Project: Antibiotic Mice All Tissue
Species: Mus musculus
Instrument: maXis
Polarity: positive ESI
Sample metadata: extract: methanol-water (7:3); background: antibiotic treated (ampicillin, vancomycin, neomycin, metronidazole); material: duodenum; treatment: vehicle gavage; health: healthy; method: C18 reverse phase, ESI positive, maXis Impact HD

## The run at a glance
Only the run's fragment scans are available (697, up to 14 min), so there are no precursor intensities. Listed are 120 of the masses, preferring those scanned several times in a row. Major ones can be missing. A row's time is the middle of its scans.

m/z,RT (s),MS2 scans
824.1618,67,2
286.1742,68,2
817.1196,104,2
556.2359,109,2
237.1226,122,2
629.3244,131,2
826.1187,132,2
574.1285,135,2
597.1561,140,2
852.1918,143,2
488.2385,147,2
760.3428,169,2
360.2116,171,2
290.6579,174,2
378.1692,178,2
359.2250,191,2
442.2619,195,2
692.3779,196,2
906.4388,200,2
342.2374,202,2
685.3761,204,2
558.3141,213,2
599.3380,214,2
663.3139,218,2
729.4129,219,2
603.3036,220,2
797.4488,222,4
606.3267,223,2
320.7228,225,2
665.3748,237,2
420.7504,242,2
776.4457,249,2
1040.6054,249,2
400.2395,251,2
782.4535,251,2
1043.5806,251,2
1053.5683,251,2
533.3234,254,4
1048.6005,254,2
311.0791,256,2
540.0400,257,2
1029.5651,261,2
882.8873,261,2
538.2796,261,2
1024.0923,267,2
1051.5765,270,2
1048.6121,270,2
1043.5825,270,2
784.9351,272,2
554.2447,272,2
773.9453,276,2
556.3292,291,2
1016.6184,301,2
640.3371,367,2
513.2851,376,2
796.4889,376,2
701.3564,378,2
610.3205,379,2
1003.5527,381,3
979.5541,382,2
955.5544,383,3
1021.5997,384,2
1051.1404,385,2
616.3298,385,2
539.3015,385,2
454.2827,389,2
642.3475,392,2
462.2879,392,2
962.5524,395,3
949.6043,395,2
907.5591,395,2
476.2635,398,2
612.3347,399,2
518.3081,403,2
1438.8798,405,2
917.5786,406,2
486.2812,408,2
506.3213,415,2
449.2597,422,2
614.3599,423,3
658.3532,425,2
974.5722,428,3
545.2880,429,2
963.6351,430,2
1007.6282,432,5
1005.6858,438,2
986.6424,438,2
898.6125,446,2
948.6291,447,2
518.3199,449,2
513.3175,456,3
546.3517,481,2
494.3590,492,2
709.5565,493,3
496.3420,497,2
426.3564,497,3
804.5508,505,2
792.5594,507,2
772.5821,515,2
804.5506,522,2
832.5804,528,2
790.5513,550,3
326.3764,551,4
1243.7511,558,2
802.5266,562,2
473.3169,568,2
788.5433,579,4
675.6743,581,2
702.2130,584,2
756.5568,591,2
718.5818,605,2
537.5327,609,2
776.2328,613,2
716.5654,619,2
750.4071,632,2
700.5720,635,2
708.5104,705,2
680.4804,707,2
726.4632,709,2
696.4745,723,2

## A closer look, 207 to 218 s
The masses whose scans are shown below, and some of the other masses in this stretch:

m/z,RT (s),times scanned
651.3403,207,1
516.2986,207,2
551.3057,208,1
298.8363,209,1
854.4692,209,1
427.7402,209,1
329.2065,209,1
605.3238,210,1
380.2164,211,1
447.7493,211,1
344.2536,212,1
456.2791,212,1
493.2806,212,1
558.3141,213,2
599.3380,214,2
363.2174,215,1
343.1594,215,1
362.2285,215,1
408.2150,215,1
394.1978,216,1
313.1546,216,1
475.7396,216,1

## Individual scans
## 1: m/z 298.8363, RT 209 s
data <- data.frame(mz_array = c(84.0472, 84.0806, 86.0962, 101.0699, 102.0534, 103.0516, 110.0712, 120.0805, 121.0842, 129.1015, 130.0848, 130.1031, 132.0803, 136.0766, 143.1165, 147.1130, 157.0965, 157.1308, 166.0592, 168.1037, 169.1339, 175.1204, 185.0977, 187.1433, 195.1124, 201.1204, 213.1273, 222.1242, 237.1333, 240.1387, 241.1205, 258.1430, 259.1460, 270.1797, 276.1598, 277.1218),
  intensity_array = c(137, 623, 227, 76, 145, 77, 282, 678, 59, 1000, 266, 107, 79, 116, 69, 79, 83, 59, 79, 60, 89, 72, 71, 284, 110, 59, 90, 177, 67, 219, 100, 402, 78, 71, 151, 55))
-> By mass alone: 86.0962 C5H12N+, 84.0806 C5H10N+. Often a marker: 86.0962 (leucine or isoleucine immonium), 84.0806 (lysine or pipecolate immonium); isomers are possible. No confident formula. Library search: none.

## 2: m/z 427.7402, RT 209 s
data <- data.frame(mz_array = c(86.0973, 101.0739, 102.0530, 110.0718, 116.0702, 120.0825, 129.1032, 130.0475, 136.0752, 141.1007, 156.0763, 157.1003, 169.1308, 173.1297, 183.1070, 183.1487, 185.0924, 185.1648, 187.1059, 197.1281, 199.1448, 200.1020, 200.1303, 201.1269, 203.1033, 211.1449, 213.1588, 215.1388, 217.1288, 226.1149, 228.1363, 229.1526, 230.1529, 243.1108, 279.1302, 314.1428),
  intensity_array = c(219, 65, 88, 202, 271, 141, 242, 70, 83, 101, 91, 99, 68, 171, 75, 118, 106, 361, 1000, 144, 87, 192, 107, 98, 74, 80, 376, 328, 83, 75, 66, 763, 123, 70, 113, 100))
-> By mass alone: 157.1003 C12H13+, 116.0702 C5H10NO2+, 86.0973 C5H12N+. Often a marker: 86.0973 (leucine or isoleucine immonium); isomers are possible. No confident formula. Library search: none.

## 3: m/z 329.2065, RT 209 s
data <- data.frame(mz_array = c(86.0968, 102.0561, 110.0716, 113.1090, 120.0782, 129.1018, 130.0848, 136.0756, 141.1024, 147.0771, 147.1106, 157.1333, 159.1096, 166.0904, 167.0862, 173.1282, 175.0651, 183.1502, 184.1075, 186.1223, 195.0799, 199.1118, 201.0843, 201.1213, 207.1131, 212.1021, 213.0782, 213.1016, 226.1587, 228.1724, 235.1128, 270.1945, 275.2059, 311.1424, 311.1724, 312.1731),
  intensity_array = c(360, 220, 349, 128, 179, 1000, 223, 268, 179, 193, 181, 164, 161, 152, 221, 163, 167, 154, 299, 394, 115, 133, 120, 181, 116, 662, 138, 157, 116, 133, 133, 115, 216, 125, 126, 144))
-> Losses from the precursor: C6H10O4 to 183.1502. By mass alone: 141.1024 C7H13N2O+, 86.0968 C5H12N+. Often a marker: 86.0968 (leucine or isoleucine immonium); isomers are possible. No confident formula. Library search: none.

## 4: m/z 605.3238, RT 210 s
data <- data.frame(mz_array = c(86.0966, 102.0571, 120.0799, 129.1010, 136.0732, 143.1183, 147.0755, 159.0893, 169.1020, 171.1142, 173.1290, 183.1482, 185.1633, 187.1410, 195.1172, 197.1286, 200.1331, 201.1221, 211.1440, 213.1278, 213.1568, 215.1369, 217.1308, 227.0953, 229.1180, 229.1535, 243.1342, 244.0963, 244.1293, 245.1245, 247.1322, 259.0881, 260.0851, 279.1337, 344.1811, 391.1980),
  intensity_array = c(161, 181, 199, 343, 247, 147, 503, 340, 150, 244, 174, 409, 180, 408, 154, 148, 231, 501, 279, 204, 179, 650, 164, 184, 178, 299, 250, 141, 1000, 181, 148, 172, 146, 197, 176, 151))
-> Best ion formula, uncertain: C29H45N6O8+. A better scan would help confirm this. (p = 0.63).
Fragment ions:
  86.0966 = C5H12N+
  120.0799 = C8H10N+
  129.1010 = C6H13N2O+
  143.1183 = C7H15N2O+
  147.0755 = C5H11N2O3+
  173.1290 = C8H17N2O2+
  183.1482 = C10H19N2O+
  185.1633 = C10H21N2O+
  195.1172 = C15H15+
  197.1286 = C10H17N2O2+
  201.1221 = C9H17N2O3+
  211.1440 = C11H19N2O2+
  213.1278 = C15H17O+
  229.1535 = C11H21N2O3+
  244.0963 = C14H14NO3+
  244.1293 = C10H18N3O4+
  245.1245 = C9H17N4O4+
  247.1322 = C15H19O3+
  259.0881 = C5H15N4O8+
  344.1811 = C15H26N3O6+
  391.1980 = C19H27N4O5+

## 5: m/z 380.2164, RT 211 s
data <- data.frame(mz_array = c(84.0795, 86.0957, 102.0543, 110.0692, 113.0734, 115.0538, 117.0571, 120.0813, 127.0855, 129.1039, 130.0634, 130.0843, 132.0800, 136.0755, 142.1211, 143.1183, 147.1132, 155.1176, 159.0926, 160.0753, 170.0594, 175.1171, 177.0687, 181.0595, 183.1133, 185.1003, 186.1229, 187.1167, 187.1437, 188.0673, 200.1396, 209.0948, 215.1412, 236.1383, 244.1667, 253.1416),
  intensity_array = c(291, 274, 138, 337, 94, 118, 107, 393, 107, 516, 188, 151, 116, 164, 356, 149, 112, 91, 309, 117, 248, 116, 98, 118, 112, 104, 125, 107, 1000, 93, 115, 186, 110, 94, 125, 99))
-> Tentatively Thr-Ile-Phe, CCC(C)C(NC(=O)C(N)C(C)O)C(=O)NC(Cc1ccccc1)C(=O)O or a related isomer (C19H29N3O5, [M+H]+). A better scan would help confirm this. (p = 0.52).
Fragment ions:
  84.0795 = C5H10N+
  86.0957 = C5H12N+
  102.0543 = C4H8NO2+
  115.0538 = C9H7+
  117.0571 = C8H7N+•
  120.0813 = C8H10N+
  127.0855 = C6H11N2O+
  130.0634 = C9H8N+
  132.0800 = C9H10N+
  136.0755 = C8H10NO+
  142.1211 = C8H16NO+
  143.1183 = C7H15N2O+
  147.1132 = C6H15N2O2+
  155.1176 = C8H15N2O+
  160.0753 = C10H10NO+
  170.0594 = C11H8NO+
  177.0687 = C14H9+
  181.0595 = C8H9N2O3+ (C11H21NO2 lost)
  183.1133 = C9H15N2O2+ (C10H15NO3 lost)
  186.1229 = C8H16N3O2+ (C11H14O3 lost)
  187.1437 = C9H19N2O2+ (C10H11NO3 lost)
  200.1396 = C9H18N3O2+ (C10H12O3 lost)
  209.0948 = C15H13O+
  215.1412 = C15H19O+ (C4H11N3O4 lost)
  236.1383 = C12H18N3O2+ (C7H12O3 lost)
  253.1416 = C14H21O4+ (C5H9N3O lost)
Ranked candidates for C19H29N3O5 [M+H]+:
  Thr-Ile-Phe, CCC(C)C(NC(=O)C(N)C(C)O)C(=O)NC(Cc1ccccc1)C(=O)O: 0.07
  Ile-Thr-Phe, CCC(C)C(N)C(=O)NC(C(=O)NC(Cc1ccccc1)C(=O)O)C(C)O: 0.04
  Leu-Thr-Phe, CC(C)CC(N)C(=O)NC(C(=O)NC(Cc1ccccc1)C(=O)O)C(C)O: 0.04
  Thr-Leu-Phe, CC(C)CC(NC(=O)C(N)C(C)O)C(=O)NC(Cc1ccccc1)C(=O)O: 0.03
  not listed: 0.82

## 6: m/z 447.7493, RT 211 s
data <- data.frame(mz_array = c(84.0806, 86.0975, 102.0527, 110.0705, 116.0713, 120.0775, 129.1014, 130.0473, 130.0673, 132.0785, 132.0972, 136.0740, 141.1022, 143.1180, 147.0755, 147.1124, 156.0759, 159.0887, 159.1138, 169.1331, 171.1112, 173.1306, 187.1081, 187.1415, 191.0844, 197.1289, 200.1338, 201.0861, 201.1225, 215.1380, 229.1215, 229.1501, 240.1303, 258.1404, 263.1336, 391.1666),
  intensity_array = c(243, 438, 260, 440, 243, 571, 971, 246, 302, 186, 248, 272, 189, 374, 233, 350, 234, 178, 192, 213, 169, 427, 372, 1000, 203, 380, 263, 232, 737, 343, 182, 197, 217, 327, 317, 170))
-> By mass alone: 147.0755 C5H11N2O3+, 143.1180 C7H15N2O+, 116.0713 C5H10NO2+, 84.0806 C5H10N+. Often a marker: 84.0806 (lysine or pipecolate immonium); isomers are possible. No confident formula. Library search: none.

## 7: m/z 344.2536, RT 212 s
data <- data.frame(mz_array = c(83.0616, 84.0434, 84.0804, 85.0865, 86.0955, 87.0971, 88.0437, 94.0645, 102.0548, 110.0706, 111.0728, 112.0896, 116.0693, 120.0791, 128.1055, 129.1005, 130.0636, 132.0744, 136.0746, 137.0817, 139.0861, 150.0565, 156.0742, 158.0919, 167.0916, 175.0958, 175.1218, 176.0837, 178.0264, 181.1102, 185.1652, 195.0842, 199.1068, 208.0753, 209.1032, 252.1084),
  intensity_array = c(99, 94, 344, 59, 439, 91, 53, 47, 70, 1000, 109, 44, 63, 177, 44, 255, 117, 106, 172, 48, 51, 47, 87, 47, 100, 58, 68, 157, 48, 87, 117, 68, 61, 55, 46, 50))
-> By mass alone: 116.0693 C5H10NO2+, 102.0548 C4H8NO2+, 86.0955 C5H12N+, 84.0804 C5H10N+. Often a marker: 86.0955 (leucine or isoleucine immonium), 84.0804 (lysine or pipecolate immonium); isomers are possible. Candidate ion formulas, none certain: C17H34N3O4+ 0.20. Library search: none.

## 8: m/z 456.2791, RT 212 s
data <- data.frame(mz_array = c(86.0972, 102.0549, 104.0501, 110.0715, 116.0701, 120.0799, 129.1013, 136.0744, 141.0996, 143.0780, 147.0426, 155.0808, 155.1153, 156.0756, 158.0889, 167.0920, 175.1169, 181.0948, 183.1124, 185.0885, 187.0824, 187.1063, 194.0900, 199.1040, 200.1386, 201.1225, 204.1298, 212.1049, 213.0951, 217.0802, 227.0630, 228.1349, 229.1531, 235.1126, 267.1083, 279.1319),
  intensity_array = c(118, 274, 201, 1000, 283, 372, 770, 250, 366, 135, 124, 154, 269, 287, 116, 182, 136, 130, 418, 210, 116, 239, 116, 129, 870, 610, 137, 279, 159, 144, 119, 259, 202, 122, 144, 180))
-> By mass alone: 120.0799 C8H10N+, 116.0701 C5H10NO2+, 104.0501 C7H6N+, 102.0549 C4H8NO2+, 86.0972 C5H12N+. Often a marker: 120.0799 (phenylalanine immonium); isomers are possible. No confident formula. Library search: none.

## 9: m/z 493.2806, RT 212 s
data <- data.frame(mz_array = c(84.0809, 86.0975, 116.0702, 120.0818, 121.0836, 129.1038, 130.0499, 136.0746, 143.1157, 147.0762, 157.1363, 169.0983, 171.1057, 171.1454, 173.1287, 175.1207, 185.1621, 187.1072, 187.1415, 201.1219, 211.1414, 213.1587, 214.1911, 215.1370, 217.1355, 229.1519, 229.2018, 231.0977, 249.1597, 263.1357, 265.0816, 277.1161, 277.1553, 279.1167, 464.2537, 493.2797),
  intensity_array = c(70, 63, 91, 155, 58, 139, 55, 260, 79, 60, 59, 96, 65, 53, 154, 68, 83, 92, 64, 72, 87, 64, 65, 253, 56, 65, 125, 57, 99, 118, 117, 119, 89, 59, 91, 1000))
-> Ion C28H37N4O4+, likely [M+H]+ of C28H36N4O4; structure open. A better scan would help confirm this. (p = 0.82).
Fragment ions:
  84.0809 = C5H10N+
  116.0702 = C5H10NO2+
  130.0499 = C5H8NO3+
  136.0746 = C8H10NO+
  147.0762 = C5H11N2O3+
  173.1287 = C8H17N2O2+
  187.1072 = C8H15N2O3+
  201.1219 = C9H17N2O3+
  213.1587 = C11H21N2O2+
  214.1911 = C11H24N3O+
  215.1370 = C10H19N2O3+
  229.2018 = C11H25N4O+
  231.0977 = C12H13N3O2+•
  249.1597 = C14H21N2O2+
  265.0816 = C15H11N3O2+•
  277.1161 = C14H17N2O4+
  277.1553 = C15H21N2O3+
  464.2537 = C27H34N3O4+ (CH3N lost)
  493.2797 = C28H37N4O4+ precursor
Ranked candidates for C28H36N4O4 [M+H]+:
  O=C1C2c3cc(ccc3OC2c2ccc(O)cc2)C2CC(O)=NCCCN1CCCCNCCCN2: 0.22
  O=C1CC2NCCCNCCCCN(CCCN1)C(=O)C=Cc1ccc(O)c(c1)Oc1ccc2cc1: 0.12
  O=C1CC2NCCCNCCCCN(CCCN1)C(=O)C1c3c(cccc32)OC1c1ccc(O)cc1: 0.12
  not listed: 0.54

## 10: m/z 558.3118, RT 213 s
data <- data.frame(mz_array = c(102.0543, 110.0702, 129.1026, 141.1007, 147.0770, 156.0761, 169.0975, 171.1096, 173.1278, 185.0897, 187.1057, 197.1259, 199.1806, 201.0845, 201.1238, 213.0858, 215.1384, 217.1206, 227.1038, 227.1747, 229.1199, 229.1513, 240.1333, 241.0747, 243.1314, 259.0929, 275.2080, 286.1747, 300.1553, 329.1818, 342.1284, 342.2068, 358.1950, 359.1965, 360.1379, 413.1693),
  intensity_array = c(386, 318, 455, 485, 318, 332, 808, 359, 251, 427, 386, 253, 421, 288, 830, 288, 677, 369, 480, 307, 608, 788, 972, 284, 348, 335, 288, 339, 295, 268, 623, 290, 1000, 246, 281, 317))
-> By mass alone: 129.1026 C6H13N2O+, 102.0543 C4H8NO2+. No confident formula. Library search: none.

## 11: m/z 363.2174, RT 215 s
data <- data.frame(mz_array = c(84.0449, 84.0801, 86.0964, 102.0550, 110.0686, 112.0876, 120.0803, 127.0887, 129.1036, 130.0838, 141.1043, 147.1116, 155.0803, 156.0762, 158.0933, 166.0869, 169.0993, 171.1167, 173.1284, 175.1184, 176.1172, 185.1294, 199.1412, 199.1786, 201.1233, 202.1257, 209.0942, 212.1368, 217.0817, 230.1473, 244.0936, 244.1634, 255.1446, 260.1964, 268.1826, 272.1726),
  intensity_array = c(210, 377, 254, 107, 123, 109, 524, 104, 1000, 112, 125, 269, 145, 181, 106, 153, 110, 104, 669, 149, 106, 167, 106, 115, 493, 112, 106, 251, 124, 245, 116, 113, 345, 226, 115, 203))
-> By mass alone: 171.1167 C13H15+, 147.1116 C6H15N2O2+, 120.0803 C8H10N+, 102.0550 C4H8NO2+, 86.0964 C5H12N+, 84.0801 C5H10N+, 84.0449 C4H6NO+. Often a marker: 120.0803 (phenylalanine immonium), 86.0964 (leucine or isoleucine immonium), 84.0801 (lysine or pipecolate immonium); isomers are possible. No confident formula. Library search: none.

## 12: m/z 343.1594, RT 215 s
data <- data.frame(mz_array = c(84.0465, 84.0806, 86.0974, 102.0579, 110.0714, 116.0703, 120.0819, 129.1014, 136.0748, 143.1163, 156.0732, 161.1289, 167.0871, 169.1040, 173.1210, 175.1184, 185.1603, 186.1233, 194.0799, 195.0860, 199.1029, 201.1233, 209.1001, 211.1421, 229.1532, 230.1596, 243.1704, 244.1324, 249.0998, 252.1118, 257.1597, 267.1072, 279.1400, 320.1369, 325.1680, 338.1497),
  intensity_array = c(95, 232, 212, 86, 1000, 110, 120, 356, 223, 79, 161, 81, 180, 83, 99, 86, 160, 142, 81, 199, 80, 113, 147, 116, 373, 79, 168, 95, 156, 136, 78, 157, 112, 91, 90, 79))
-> By mass alone: 116.0703 C5H10NO2+, 84.0806 C5H10N+. Often a marker: 84.0806 (lysine or pipecolate immonium); isomers are possible. No confident formula. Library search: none.

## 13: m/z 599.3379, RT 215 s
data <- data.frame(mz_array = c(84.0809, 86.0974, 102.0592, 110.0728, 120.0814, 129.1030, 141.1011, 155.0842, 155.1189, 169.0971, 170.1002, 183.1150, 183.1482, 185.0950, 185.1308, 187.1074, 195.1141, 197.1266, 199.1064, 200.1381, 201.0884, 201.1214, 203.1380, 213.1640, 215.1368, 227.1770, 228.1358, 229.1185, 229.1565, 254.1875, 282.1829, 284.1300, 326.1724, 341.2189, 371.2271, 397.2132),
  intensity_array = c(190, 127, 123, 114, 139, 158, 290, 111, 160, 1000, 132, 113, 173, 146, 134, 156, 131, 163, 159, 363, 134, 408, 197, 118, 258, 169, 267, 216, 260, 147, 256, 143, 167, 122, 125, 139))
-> Ion C27H47N6O9+, likely [M+H]+ of C27H46N6O9; structure open. A better scan would help confirm this. (p = 0.92).
Fragment ions:
  84.0809 = C5H10N+
  120.0814 = C8H10N+
  141.1011 = C7H13N2O+
  155.0842 = C12H11+
  169.0971 = C8H13N2O2+
  183.1150 = C14H15+
  183.1482 = C10H19N2O+
  185.0950 = C13H13O+
  185.1308 = C14H17+
  187.1074 = C8H15N2O3+
  199.1064 = C9H15N2O3+
  200.1381 = C9H18N3O2+
  201.0884 = C9H9N6+
  203.1380 = C9H19N2O3+
  213.1640 = C16H21+
  227.1770 = C17H23+
  254.1875 = C18H24N+

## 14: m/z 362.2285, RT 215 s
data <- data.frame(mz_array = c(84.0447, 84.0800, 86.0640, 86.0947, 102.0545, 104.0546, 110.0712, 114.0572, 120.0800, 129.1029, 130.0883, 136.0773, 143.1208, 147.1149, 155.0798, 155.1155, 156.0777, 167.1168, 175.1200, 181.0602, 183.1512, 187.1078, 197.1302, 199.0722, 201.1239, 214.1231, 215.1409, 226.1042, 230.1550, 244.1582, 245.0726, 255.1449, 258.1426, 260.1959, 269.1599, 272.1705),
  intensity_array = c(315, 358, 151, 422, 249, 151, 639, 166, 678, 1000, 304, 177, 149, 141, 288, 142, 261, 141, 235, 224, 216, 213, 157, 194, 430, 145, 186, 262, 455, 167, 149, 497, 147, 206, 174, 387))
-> By mass alone: 129.1029 C6H13N2O+, 120.0800 C8H10N+, 102.0545 C4H8NO2+, 84.0800 C5H10N+, 84.0447 C4H6NO+. Often a marker: 120.0800 (phenylalanine immonium), 84.0800 (lysine or pipecolate immonium), 84.0447 (glutamate or glutamine fragment); isomers are possible. Candidate ion formulas, none certain: C16H32N3O6+ 0.11. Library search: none.

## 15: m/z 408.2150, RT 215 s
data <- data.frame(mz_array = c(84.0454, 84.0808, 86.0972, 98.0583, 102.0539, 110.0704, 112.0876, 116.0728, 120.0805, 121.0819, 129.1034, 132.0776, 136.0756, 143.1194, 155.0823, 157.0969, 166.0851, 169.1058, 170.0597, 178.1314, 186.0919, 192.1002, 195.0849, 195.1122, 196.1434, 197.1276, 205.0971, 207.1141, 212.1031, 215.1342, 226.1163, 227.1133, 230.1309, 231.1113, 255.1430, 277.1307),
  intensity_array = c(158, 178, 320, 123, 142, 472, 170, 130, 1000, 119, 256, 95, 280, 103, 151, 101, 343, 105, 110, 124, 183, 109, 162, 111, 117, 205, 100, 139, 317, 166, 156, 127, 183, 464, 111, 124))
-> By mass alone: 120.0805 C8H10N+, 102.0539 C4H8NO2+, 86.0972 C5H12N+, 84.0808 C5H10N+. Often a marker: 120.0805 (phenylalanine immonium), 86.0972 (leucine or isoleucine immonium), 84.0808 (lysine or pipecolate immonium); isomers are possible. No confident formula. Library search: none.

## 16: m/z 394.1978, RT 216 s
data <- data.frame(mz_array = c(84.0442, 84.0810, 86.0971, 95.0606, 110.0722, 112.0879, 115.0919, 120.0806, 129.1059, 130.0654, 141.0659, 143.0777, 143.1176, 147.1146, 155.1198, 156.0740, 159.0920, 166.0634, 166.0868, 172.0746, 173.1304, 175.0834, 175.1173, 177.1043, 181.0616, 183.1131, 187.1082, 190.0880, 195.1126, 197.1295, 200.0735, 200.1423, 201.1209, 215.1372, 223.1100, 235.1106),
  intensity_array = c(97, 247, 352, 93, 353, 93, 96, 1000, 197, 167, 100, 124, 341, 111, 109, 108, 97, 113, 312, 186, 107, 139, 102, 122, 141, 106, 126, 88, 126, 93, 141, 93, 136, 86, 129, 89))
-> Ion C19H28N3O6+, likely [M+H]+ of C19H27N3O6; structure open. A better scan would help confirm this. (p = 0.90).
Fragment ions:
  84.0442 = C4H6NO+
  84.0810 = C5H10N+
  86.0971 = C5H12N+
  95.0606 = C5H7N2+
  120.0806 = C8H10N+
  130.0654 = C9H8N+
  141.0659 = C6H9N2O2+
  143.1176 = C7H15N2O+
  159.0920 = C10H11N2+
  166.0634 = C12H8N+
  166.0868 = C9H12NO2+
  172.0746 = C11H10NO+
  173.1304 = C13H17+
  181.0616 = C11H7N3+•
  183.1131 = C9H15N2O2+
  187.1082 = C8H15N2O3+
  195.1126 = C10H15N2O2+ (C9H13NO4 lost)
  200.1423 = C14H18N+ (C5H10N2O6 lost)
  215.1372 = C10H19N2O3+ (C9H9NO3 lost)
  223.1100 = C16H15O+
  235.1106 = C17H15O+

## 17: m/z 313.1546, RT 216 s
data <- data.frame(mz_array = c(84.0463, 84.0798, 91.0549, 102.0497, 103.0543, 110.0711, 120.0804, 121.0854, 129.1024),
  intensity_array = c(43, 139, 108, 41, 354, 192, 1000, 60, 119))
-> Likely Phe-Phe, NC(Cc1ccccc1)C(=O)NC(Cc1ccccc1)C(=O)O or a close isomer (C18H20N2O3, [M+H]+). (p = 0.88). Class: Carboxylic acids and derivatives.
Fragment ions:
  84.0798 = C5H10N+
  91.0549 = C7H7+
  103.0543 = C8H7+
  120.0804 = C8H10N+ (C10H11NO3 lost)
  129.1024 = C6H13N2O+ (C12H8O2 lost)

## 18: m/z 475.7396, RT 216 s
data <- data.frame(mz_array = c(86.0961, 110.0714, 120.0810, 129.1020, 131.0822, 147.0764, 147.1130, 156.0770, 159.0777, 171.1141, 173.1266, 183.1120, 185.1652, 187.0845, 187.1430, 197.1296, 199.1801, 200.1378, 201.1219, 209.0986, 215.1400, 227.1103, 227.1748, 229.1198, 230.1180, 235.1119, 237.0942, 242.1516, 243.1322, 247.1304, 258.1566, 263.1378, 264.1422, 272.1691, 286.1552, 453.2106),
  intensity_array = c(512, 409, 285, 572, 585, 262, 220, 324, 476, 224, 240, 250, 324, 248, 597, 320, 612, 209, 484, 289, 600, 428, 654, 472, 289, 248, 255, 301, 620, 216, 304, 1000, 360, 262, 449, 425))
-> By mass alone: 120.0810 C8H10N+, 86.0961 C5H12N+. Often a marker: 120.0810 (phenylalanine immonium), 86.0961 (leucine or isoleucine immonium); isomers are possible. No confident formula. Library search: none.

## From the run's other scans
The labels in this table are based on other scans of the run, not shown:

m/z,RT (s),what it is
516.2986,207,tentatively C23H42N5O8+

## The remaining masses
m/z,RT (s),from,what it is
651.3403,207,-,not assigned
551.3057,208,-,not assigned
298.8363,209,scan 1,not assigned
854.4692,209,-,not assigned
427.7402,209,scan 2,not assigned
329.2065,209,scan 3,not assigned
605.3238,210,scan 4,tentatively C29H45N6O8+
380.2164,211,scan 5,"tentatively Thr-Ile-Phe or an isomer, C19H29N3O5 [M+H]+"
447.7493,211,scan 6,not assigned
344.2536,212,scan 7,not assigned
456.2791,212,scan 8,not assigned
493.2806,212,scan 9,probably C28H36N4O4 [M+H]+
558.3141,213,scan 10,not assigned
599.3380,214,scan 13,probably C27H46N6O9 [M+H]+
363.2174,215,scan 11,not assigned
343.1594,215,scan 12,not assigned
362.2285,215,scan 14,not assigned
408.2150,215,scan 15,not assigned
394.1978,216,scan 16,probably C19H27N3O6 [M+H]+
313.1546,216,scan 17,"likely Phe-Phe or an isomer, C18H20N2O3 [M+H]+"
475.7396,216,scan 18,not assigned